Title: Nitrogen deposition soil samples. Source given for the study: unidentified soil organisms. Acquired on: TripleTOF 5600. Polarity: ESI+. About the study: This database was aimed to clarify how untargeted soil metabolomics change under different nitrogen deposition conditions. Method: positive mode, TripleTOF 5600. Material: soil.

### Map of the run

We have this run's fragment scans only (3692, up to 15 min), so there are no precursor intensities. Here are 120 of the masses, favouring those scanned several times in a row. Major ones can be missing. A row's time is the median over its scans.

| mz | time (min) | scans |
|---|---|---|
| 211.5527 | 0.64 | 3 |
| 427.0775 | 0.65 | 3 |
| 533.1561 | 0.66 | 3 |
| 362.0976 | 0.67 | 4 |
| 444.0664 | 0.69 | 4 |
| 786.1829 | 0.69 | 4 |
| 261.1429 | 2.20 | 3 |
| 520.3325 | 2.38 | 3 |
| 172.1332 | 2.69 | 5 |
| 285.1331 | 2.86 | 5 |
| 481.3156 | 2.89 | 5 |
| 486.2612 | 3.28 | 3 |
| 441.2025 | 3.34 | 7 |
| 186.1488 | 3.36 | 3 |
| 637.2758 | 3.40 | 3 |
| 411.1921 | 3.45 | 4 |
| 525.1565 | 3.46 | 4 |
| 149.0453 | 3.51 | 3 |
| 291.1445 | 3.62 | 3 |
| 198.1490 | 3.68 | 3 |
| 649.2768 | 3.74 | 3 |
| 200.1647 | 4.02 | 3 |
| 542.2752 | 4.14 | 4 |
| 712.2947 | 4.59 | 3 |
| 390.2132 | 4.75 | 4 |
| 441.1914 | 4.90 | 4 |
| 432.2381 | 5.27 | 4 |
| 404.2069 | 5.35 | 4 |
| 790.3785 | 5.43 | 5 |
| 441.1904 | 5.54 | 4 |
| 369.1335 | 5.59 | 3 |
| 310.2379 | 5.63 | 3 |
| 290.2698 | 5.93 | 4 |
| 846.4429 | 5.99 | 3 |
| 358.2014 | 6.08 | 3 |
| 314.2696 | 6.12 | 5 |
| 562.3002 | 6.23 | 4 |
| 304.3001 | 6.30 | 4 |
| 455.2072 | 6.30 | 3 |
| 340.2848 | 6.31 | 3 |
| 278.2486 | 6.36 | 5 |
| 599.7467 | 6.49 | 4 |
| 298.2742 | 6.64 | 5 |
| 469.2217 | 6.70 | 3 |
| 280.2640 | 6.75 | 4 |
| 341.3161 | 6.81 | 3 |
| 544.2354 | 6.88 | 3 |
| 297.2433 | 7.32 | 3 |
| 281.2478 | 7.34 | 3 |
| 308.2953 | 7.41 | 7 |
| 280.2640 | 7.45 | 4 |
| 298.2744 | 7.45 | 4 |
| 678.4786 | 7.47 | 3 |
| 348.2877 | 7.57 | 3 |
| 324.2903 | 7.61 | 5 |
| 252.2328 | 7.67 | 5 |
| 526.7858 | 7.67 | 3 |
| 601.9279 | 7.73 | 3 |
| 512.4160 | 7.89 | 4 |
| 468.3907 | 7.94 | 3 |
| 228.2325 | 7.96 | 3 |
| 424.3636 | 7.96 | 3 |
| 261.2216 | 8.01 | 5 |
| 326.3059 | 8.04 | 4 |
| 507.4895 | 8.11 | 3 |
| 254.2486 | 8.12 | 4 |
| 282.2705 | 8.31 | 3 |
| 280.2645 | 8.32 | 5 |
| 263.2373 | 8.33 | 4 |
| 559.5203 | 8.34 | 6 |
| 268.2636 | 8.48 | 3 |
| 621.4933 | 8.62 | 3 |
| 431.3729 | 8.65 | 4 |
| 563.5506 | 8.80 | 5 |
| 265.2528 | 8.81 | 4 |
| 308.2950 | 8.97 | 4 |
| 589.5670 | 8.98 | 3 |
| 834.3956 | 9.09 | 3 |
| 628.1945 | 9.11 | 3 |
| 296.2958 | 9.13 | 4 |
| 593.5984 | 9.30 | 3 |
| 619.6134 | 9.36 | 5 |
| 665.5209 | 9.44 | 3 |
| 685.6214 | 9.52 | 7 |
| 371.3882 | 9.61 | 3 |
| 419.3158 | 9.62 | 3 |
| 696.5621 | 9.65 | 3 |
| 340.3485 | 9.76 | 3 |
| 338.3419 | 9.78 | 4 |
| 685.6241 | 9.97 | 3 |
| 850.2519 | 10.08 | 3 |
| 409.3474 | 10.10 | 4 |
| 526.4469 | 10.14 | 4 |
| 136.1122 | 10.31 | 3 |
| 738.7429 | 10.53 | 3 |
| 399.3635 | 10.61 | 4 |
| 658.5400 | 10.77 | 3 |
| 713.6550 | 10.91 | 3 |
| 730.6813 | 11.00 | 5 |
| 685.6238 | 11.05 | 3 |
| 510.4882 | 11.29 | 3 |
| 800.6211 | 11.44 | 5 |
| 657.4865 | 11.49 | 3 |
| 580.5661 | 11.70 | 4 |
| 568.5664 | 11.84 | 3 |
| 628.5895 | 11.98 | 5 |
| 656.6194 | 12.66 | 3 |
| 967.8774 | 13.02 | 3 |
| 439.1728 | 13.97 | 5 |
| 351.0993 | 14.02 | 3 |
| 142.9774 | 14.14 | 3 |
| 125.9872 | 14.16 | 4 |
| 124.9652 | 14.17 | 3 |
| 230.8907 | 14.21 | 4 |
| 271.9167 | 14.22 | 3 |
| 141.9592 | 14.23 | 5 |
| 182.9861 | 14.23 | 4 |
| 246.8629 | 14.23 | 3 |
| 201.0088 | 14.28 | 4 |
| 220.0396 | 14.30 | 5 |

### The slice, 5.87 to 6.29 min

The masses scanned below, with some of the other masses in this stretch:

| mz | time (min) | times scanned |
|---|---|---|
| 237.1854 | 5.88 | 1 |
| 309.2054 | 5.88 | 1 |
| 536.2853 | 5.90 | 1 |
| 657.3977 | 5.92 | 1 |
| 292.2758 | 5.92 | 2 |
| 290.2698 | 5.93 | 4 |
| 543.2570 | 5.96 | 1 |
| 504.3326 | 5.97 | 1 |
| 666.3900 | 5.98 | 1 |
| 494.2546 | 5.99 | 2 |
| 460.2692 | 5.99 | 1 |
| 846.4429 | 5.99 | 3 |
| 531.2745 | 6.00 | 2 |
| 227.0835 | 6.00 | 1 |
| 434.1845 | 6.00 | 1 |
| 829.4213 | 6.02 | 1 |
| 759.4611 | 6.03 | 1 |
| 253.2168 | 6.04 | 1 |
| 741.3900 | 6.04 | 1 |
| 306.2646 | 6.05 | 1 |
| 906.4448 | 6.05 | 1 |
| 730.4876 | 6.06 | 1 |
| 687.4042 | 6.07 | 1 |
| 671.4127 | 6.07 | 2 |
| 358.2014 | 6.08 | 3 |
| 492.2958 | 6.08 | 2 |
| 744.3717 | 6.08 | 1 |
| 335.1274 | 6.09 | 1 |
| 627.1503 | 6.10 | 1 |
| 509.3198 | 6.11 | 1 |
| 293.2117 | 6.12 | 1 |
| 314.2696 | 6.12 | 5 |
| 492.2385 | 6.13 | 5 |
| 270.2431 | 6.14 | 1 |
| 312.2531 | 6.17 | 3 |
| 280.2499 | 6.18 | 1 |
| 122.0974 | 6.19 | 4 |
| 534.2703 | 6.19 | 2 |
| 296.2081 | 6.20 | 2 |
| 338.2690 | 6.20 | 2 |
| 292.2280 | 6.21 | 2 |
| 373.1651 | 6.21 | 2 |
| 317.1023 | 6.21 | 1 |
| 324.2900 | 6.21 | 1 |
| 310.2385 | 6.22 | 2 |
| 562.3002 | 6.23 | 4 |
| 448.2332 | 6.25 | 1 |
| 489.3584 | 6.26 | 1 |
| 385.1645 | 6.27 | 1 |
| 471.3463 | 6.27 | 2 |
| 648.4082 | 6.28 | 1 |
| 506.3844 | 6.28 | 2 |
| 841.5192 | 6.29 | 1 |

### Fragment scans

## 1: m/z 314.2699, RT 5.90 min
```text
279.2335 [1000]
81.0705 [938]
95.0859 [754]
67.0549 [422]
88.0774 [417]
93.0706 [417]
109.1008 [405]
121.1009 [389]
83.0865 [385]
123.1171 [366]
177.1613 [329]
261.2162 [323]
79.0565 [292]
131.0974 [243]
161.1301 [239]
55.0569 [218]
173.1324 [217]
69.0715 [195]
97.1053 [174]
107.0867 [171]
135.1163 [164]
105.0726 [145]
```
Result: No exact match. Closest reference: FA 18:2;O ([M+H]+ 297.2424), shifted by +17.0265 (+H3N). Ion formula C18H36NO3+. The scaffold is a hypothesis.
Assigned peaks:
  m/z 279.2335 C18H31O2+ loss of H2O + NH3
  m/z 135.1163 C10H15+
  m/z 123.1171 C9H15+ loss of C9H21NO3
  m/z 121.1009 C9H13+
  m/z 109.1008 C8H13+
  m/z 107.0867 C8H11+
  m/z 95.0859 C7H11+
  m/z 93.0706 C7H9+
  m/z 88.0774 C4H10NO+
  m/z 83.0865 C6H11+
  m/z 81.0705 C6H9+
  m/z 69.0715 C5H9+
  m/z 67.0549 C5H7+

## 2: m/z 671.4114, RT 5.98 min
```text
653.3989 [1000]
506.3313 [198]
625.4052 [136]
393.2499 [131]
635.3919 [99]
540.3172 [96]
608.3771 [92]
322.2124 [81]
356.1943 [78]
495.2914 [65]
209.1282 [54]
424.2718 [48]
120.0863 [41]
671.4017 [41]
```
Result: Tentative composition C35H55N6O7+. This scan alone may not settle the call. Confidence 0.65.
Assigned peaks:
  m/z 653.3989 C35H53N6O6+ loss of H2O
  m/z 635.3919 C35H51N6O5+ loss of 2 H2O
  m/z 625.4052 C34H53N6O5+ loss of CH2O2
  m/z 540.3172 C29H42N5O5+ loss of C6H13NO2
  m/z 356.1943 C15H26N5O5+
  m/z 209.1282 C11H17N2O2+

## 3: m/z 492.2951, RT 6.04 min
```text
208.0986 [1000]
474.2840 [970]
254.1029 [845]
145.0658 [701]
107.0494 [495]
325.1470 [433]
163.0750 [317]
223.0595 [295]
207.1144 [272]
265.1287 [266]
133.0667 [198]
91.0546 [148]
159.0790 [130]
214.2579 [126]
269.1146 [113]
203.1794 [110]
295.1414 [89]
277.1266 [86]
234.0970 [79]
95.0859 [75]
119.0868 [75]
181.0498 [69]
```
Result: C27H42NO7+; most likely C27H41NO7 as [M+H]+. No structure assigned. Confidence 0.73.
Assigned peaks:
  m/z 474.2840 C27H40NO6+ loss of H2O
  m/z 277.1266 C12H21O7+
  m/z 265.1287 C11H21O7+
  m/z 254.1029 C12H16NO5+
  m/z 234.0970 C9H16NO6+
  m/z 223.0595 C11H11O5+
  m/z 208.0986 C11H14NO3+
  m/z 203.1794 C15H23+
  m/z 181.0498 C9H9O4+
  m/z 163.0750 C10H11O2+
  m/z 145.0658 C10H9O+
  m/z 133.0667 C9H9O+
  m/z 119.0868 C9H11+
  m/z 107.0494 C7H7O+
  m/z 95.0859 C7H11+
  m/z 91.0546 C7H7+

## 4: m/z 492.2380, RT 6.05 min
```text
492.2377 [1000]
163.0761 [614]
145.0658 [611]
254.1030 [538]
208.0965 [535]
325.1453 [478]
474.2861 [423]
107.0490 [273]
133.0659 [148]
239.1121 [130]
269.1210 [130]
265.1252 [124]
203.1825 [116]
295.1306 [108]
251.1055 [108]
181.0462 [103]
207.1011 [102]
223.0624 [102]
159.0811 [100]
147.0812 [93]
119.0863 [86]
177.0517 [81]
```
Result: Ion formula C29H34NO6+; adduct and structure open. This scan alone may not settle the call. Confidence 0.94.
Assigned peaks:
  m/z 492.2377 precursor
  m/z 325.1453 C20H21O4+ loss of C9H13NO2
  m/z 265.1252 C18H17O2+
  m/z 254.1030 C12H16NO5+
  m/z 251.1055 C17H15O2+
  m/z 223.0624 C11H11O5+
  m/z 208.0965 C11H14NO3+
  m/z 207.1011 C12H15O3+
  m/z 163.0761 C10H11O2+
  m/z 159.0811 C11H11O+
  m/z 147.0812 C10H11O+
  m/z 145.0658 C10H9O+
  m/z 133.0659 C9H9O+
  m/z 119.0863 C9H11+
  m/z 107.0490 C7H7O+

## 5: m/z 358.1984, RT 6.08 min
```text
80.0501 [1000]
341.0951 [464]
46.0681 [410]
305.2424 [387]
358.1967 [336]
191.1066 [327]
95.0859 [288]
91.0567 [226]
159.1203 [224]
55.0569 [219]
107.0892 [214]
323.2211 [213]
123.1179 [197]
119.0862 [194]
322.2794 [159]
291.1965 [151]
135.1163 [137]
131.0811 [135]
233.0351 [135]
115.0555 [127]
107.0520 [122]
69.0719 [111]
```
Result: Tentative composition C21H28NO4+. This scan alone may not settle the call. Much of the strong signal is not assigned to this ion.

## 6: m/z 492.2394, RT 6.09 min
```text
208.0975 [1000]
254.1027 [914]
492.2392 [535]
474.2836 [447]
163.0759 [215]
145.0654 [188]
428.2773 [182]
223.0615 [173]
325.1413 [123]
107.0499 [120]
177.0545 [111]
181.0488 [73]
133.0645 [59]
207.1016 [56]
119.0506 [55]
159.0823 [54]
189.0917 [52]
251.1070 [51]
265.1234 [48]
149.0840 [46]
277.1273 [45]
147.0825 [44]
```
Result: Ion formula C29H34NO6+; adduct and structure open. This scan alone may not settle the call. Confidence 0.96.
Assigned peaks:
  m/z 492.2392 precursor
  m/z 265.1234 C18H17O2+
  m/z 254.1027 C12H16NO5+
  m/z 251.1070 C17H15O2+
  m/z 223.0615 C11H11O5+
  m/z 208.0975 C11H14NO3+
  m/z 207.1016 C12H15O3+
  m/z 189.0917 C12H13O2+
  m/z 181.0488 C9H9O4+
  m/z 177.0545 C10H9O3+
  m/z 163.0759 C10H11O2+
  m/z 159.0823 C11H11O+
  m/z 145.0654 C10H9O+
  m/z 133.0645 C9H9O+
  m/z 119.0506 C8H7O+
  m/z 107.0499 C7H7O+

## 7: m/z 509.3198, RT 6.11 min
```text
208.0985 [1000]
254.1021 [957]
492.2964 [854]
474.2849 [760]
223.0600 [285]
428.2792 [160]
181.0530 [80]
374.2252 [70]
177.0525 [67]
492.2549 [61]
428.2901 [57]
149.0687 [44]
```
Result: Comes out with scan 3, and the two masses fit one molecule, C27H41NO7, as [M+H]+ there and [M+NH4]+ here. Going by this scan only: Tentative composition C30H46NaO5+. This ion alone may not settle the call. Much of the strong signal is not assigned to this ion.

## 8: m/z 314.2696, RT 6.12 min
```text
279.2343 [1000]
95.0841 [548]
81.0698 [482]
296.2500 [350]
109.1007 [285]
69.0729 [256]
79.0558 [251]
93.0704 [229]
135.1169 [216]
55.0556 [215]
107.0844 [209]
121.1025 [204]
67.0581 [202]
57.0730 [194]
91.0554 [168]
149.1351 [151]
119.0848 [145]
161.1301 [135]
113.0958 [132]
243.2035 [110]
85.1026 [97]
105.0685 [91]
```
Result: C18H36NO3+; most likely C18H32O3 as [M+NH4]+. No structure assigned. Confidence 0.83.
Assigned peaks:
  m/z 279.2343 C18H31O2+ loss of H2O + NH3
  m/z 135.1169 C10H15+
  m/z 121.1025 C9H13+
  m/z 119.0848 C9H11+
  m/z 113.0958 C7H13O+
  m/z 109.1007 C8H13+
  m/z 107.0844 C8H11+
  m/z 93.0704 C7H9+
  m/z 91.0554 C7H7+
  m/z 85.1026 C6H13+
  m/z 81.0698 C6H9+
  m/z 79.0558 C6H7+
  m/z 55.0556 C4H7+

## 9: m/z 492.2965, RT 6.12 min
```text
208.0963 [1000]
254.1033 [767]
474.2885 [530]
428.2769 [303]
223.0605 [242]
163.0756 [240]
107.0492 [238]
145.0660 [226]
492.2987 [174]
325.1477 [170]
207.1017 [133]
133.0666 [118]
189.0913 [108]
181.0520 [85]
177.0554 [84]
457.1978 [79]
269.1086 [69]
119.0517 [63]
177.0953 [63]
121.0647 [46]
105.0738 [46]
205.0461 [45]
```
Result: C27H42NO7+; most likely C27H41NO7 as [M+H]+. No structure assigned. Confidence 0.72.
Assigned peaks:
  m/z 492.2987 precursor
  m/z 474.2885 C27H40NO6+ loss of H2O
  m/z 254.1033 C12H16NO5+
  m/z 223.0605 C11H11O5+
  m/z 208.0963 C11H14NO3+
  m/z 207.1017 C12H15O3+
  m/z 189.0913 C12H13O2+
  m/z 177.0554 C10H9O3+
  m/z 163.0756 C10H11O2+
  m/z 145.0660 C10H9O+
  m/z 133.0666 C9H9O+
  m/z 121.0647 C8H9O+
  m/z 107.0492 C7H7O+

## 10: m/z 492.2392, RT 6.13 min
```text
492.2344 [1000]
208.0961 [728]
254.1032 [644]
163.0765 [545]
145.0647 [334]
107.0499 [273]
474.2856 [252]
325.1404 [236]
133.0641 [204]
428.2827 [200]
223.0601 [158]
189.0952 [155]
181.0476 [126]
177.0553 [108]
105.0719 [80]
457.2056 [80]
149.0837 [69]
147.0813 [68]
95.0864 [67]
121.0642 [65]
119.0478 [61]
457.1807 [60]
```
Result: Ion formula C29H34NO6+; adduct and structure open. This scan alone may not settle the call. Confidence 0.97.
Assigned peaks:
  m/z 492.2344 precursor
  m/z 457.2056 C29H29O5+ loss of H2O + NH3
  m/z 254.1032 C12H16NO5+
  m/z 223.0601 C11H11O5+
  m/z 208.0961 C11H14NO3+
  m/z 177.0553 C10H9O3+
  m/z 163.0765 C10H11O2+
  m/z 147.0813 C10H11O+
  m/z 145.0647 C10H9O+
  m/z 133.0641 C9H9O+
  m/z 121.0642 C8H9O+
  m/z 107.0499 C7H7O+
  m/z 95.0864 C7H11+

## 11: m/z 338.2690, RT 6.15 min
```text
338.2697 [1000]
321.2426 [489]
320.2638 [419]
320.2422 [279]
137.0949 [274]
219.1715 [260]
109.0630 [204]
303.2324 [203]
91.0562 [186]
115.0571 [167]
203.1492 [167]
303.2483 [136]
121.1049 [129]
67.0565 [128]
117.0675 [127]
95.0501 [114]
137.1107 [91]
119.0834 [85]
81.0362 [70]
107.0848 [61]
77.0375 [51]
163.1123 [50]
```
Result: Ion formula C18H37NNaO3+; adduct and structure open. This ion alone may not settle the call. Confidence 0.97.
Assigned peaks:
  m/z 338.2697 precursor
  m/z 321.2426 C18H34NaO3+ loss of NH3
  m/z 219.1715 C13H24NaO+ loss of C5H13NO2
  m/z 163.1123 C11H15O+
  m/z 137.0949 C7H14NaO+
  m/z 109.0630 C5H10NaO+
  m/z 95.0501 C6H7O+

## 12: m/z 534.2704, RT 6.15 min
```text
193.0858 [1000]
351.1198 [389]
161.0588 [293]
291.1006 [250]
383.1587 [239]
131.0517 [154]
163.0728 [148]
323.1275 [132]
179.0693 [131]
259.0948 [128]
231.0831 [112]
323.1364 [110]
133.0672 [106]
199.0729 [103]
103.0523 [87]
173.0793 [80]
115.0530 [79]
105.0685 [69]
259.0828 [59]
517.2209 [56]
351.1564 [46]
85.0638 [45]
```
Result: Ion formula C28H40NO9+; adduct and structure open. Confidence 0.98. Class: Phenols. This scan alone may not settle the call.
Assigned peaks:
  m/z 323.1364 C13H23O9+
  m/z 291.1006 C19H15O3+
  m/z 259.0828 C11H15O7+
  m/z 231.0831 C17H11O+
  m/z 193.0858 C11H13O3+
  m/z 179.0693 C10H11O3+
  m/z 161.0588 C10H9O2+
  m/z 85.0638 C5H9O+

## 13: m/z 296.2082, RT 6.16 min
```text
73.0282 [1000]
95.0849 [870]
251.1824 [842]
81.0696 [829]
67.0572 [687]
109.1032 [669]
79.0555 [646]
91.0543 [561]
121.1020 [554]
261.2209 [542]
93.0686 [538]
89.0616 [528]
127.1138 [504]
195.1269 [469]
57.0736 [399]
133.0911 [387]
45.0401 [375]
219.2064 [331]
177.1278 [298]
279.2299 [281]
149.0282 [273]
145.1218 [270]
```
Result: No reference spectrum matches. No confident formula. Fragments with one fitting formula: 121.1020 C9H13+, 89.0616 C4H9O2+, 79.0555 C6H7+, 73.0282 C3H5O2+.

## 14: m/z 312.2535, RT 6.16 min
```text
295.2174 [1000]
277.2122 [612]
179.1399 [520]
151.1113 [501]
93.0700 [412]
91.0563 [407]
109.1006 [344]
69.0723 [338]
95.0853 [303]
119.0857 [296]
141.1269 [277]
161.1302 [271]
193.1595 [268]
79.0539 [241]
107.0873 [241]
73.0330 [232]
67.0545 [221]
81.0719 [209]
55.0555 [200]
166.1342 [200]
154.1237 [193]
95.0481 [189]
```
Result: Tentative composition C18H34NO3+. Confidence 0.57.
Assigned peaks:
  m/z 193.1595 C13H21O+ loss of C5H13NO2
  m/z 154.1237 C9H16NO+ loss of C9H18O2
  m/z 151.1113 C10H15O+ loss of C8H19NO2
  m/z 141.1269 C9H17O+ loss of C9H17NO2
  m/z 119.0857 C9H11+
  m/z 109.1006 C8H13+
  m/z 107.0873 C8H11+
  m/z 95.0853 C7H11+
  m/z 95.0481 C6H7O+
  m/z 93.0700 C7H9+
  m/z 79.0539 C6H7+
  m/z 67.0545 C5H7+
  m/z 55.0555 C4H7+

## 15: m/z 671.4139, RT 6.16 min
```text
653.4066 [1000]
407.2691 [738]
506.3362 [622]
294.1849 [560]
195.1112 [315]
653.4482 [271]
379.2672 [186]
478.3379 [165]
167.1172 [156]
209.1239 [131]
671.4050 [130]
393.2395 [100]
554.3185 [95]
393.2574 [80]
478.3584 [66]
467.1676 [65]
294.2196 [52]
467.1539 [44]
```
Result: C35H55N6O7+; most likely C35H54N6O7 as [M+H]+. No structure assigned. Confidence 0.73.
Assigned peaks:
  m/z 653.4066 C35H53N6O6+ loss of H2O
  m/z 478.3379 C25H44N5O4+ loss of C10H11NO3
  m/z 294.2196 C16H28N3O2+
  m/z 209.1239 C6H17N4O4+

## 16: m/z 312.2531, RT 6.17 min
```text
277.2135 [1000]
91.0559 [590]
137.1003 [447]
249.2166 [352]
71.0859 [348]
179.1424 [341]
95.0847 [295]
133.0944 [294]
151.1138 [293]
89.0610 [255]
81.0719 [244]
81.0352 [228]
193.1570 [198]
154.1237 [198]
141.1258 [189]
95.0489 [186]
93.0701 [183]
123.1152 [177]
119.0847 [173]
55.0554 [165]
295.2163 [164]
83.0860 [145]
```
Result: Tentative composition C18H34NO3+.

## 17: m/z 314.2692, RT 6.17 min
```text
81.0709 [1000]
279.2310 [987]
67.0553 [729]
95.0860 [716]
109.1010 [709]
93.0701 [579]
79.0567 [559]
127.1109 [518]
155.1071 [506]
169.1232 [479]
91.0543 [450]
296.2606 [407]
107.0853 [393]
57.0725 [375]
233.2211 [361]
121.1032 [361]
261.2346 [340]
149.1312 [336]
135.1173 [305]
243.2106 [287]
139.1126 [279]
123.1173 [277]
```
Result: Ion formula C18H36NO3+; adduct and structure open. Confidence 1.00.
Assigned peaks:
  m/z 296.2606 C18H34NO2+ loss of H2O
  m/z 279.2310 C18H31O2+ loss of H2O + NH3
  m/z 243.2106 C18H27+
  m/z 169.1232 C10H17O2+ loss of C8H19NO
  m/z 155.1071 C9H15O2+ loss of C9H21NO
  m/z 139.1126 C9H15O+ loss of C9H21NO2
  m/z 135.1173 C10H15+
  m/z 127.1109 C8H15O+ loss of C10H21NO2
  m/z 123.1173 C9H15+ loss of C9H21NO3
  m/z 109.1010 C8H13+
  m/z 107.0853 C8H11+
  m/z 95.0860 C7H11+
  m/z 93.0701 C7H9+
  m/z 91.0543 C7H7+
  m/z 81.0709 C6H9+
  m/z 67.0553 C5H7+

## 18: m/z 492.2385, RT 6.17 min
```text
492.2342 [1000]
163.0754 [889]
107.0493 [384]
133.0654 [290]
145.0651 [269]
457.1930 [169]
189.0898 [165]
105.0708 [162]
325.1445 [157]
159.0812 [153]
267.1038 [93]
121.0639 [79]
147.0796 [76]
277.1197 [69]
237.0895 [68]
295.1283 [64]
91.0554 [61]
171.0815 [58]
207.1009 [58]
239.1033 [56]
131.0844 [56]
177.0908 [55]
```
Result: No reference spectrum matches. No confident formula. Fragments with one fitting formula: 105.0708 C8H9+, 91.0554 C7H7+.

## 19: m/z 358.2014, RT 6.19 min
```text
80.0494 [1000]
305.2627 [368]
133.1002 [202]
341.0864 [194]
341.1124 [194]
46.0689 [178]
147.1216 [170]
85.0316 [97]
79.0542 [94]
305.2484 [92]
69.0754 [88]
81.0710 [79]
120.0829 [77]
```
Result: Tentative composition C21H28NO4+. This scan alone may not settle the call. Confidence 0.75.
Assigned peaks:
  m/z 133.1002 C10H13+
  m/z 81.0710 C6H9+
  m/z 80.0494 C5H6N+
  m/z 79.0542 C6H7+

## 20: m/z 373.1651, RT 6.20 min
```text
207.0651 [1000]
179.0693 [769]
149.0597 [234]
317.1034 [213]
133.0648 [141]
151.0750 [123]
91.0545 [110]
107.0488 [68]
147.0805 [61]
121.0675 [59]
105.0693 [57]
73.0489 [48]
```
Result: C21H25O6+; most likely C21H24O6 as [M+H]+. No structure assigned. Confidence 0.76.
Assigned peaks:
  m/z 317.1034 C17H17O6+ loss of C4H8
  m/z 207.0651 C11H11O4+ loss of C10H14O2
  m/z 179.0693 C10H11O3+ loss of C11H14O3
  m/z 151.0750 C9H11O2+
  m/z 149.0597 C9H9O2+
  m/z 147.0805 C10H11O+
  m/z 133.0648 C9H9O+
  m/z 107.0488 C7H7O+
  m/z 105.0693 C8H9+
  m/z 91.0545 C7H7+
Candidates for C21H24O6 [M+H]+, with the chance of each:
  Licoriphenone, COc1cc(O)c(CC(=O)c2ccc(O)cc2O)c(OC)c1CC=C(C)C (16%)
  other (84%)

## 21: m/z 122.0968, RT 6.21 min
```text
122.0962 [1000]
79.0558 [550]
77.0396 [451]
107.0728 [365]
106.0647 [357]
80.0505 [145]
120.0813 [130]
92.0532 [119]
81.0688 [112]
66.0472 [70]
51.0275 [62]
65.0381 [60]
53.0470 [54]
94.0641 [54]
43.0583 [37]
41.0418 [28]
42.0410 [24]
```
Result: C8H12N+; most likely C8H11N as [M+H]+. No structure assigned. Confidence 0.98. Class: Pyridines and derivatives.
Assigned peaks:
  m/z 122.0962 precursor
  m/z 106.0647 C7H8N+ loss of CH4
  m/z 94.0641 C6H8N+ loss of C2H4
  m/z 81.0688 C6H9+ loss of C2H3N
  m/z 80.0505 C5H6N+ loss of C3H6
  m/z 79.0558 C6H7+ loss of C2H5N
  m/z 77.0396 C6H5+ loss of C2H7N
  m/z 65.0381 C5H5+ loss of C3H7N
Candidates for C8H11N [M+H]+, with the chance of each:
  2,4,6-Trimethylpyridine, Cc1cc(C)nc(C)c1 (28%)
  2,3,6-trimethylpyridine, Cc1ccc(C)c(C)n1 (6%)
  2,3,5-Trimethylpyridine, Cc1cnc(C)c(C)c1 (4%)
  other (62%)

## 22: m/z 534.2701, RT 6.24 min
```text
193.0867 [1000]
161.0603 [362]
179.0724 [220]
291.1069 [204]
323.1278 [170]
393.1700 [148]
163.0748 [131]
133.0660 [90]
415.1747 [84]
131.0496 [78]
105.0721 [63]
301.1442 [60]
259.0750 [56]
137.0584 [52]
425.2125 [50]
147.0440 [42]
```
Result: C28H40NO9+; most likely C28H36O9 as [M+NH4]+. No structure assigned. Confidence 0.98. Class: Phenols.
Assigned peaks:
  m/z 415.1747 C23H27O7+ loss of C5H13NO2
  m/z 301.1442 C18H21O4+
  m/z 291.1069 C12H19O8+
  m/z 259.0750 C18H11O2+
  m/z 193.0867 C11H13O3+
  m/z 179.0724 C10H11O3+
  m/z 163.0748 C10H11O2+
  m/z 161.0603 C10H9O2+
  m/z 147.0440 C9H7O2+
  m/z 133.0660 C9H9O+
  m/z 131.0496 C9H7O+

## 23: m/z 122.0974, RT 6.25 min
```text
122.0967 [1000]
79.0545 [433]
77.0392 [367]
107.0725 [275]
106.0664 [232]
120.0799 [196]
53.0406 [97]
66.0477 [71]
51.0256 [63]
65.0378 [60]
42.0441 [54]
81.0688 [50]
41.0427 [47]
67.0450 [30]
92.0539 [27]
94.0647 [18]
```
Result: C8H12N+; most likely C8H11N as [M+H]+. No structure assigned. Confidence 0.98.
Assigned peaks:
  m/z 122.0967 precursor
  m/z 106.0664 C7H8N+ loss of CH4
  m/z 94.0647 C6H8N+ loss of C2H4
  m/z 81.0688 C6H9+ loss of C2H3N
  m/z 79.0545 C6H7+ loss of C2H5N
  m/z 77.0392 C6H5+ loss of C2H7N
  m/z 65.0378 C5H5+ loss of C3H7N
Candidates for C8H11N [M+H]+, with the chance of each:
  2,4,6-Trimethylpyridine, Cc1cc(C)nc(C)c1 (28%)
  2,3,6-trimethylpyridine, Cc1ccc(C)c(C)n1 (6%)
  2,3,5-Trimethylpyridine, Cc1cnc(C)c(C)c1 (4%)
  other (62%)

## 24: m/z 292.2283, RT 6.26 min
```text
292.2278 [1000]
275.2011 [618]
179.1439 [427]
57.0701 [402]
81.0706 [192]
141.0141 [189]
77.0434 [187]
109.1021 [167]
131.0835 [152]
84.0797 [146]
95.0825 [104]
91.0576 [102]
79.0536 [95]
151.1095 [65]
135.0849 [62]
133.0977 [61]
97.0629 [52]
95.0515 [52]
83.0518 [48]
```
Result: Ion formula C18H30NO2+; adduct and structure open. Confidence 0.96.
Assigned peaks:
  m/z 292.2278 precursor
  m/z 275.2011 C18H27O2+ loss of NH3
  m/z 179.1439 C12H19O+ loss of C6H11NO
  m/z 109.1021 C8H13+ loss of C10H17NO2
  m/z 84.0797 C5H10N+
  m/z 81.0706 C6H9+
  m/z 79.0536 C6H7+
  m/z 57.0701 C4H9+

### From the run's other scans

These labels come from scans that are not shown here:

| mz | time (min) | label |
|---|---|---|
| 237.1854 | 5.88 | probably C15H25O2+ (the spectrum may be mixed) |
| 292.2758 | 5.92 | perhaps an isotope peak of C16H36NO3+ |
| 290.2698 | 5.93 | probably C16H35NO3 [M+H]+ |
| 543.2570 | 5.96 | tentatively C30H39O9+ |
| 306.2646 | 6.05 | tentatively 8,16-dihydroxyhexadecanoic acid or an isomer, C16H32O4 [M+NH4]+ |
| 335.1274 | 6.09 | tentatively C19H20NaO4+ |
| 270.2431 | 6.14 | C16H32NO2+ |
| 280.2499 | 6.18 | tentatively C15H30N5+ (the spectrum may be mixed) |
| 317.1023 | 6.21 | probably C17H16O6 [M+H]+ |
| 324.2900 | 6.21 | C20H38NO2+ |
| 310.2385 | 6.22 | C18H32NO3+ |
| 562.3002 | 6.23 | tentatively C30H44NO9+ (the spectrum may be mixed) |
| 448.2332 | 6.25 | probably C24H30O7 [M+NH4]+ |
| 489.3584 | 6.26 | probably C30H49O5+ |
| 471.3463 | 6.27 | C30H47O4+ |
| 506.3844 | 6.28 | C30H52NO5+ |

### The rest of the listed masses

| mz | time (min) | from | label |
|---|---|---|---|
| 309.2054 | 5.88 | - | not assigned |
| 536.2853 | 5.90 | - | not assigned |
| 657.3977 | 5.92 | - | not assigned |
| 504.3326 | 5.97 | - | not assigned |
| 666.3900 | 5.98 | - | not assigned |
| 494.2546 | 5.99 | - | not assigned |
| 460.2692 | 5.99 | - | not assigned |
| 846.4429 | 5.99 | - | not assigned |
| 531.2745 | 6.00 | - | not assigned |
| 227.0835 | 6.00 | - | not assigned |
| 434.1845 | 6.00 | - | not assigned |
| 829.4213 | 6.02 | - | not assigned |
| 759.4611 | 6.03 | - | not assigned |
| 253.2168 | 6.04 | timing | probably [M+H-2H2O]+ of the molecule that gives 306.2646 (tentatively 8,16-dihydroxyhexadecanoic acid or an isomer) |
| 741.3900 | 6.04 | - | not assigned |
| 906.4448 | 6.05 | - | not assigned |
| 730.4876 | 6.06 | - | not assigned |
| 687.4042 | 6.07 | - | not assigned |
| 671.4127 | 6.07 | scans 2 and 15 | probably C35H54N6O7 [M+H]+ |
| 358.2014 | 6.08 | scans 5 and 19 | tentatively C21H28NO4+ (the spectrum may be mixed) |
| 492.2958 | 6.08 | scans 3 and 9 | probably C27H41NO7 [M+H]+ |
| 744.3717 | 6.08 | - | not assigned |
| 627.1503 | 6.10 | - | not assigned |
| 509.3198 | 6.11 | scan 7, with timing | tentatively C30H46NaO5+ (the spectrum may be mixed), though it may just be [M+NH4]+ of the molecule that gives 492.2958 (C27H41NO7) |
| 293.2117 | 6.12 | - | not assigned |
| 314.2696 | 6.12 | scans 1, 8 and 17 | probably C18H32O3 [M+NH4]+ |
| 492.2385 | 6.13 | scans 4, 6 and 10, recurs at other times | probably C29H34NO6+ (perhaps background, or a peak's tail) |
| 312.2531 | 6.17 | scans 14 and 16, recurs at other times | tentatively C18H34NO3+ (perhaps background, or a peak's tail) |
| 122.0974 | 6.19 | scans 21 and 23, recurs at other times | probably C8H11N [M+H]+ (perhaps background, or a peak's tail) |
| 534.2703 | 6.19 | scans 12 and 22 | probably C28H36O9 [M+NH4]+ |
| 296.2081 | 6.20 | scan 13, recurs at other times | not assigned (perhaps background, or a peak's tail) |
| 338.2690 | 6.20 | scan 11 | probably C18H37NNaO3+ |
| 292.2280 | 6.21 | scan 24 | C18H30NO2+ |
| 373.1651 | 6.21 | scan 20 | probably C21H24O6 [M+H]+ |
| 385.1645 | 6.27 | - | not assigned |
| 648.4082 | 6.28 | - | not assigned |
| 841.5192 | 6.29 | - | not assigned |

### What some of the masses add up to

- At 6.05 min, 2 masses probably come from one molecule, tentatively 8,16-dihydroxyhexadecanoic acid or an isomer (C16H32O4): 306.2646 [M+NH4]+ and 253.2168 [M+H-2H2O]+.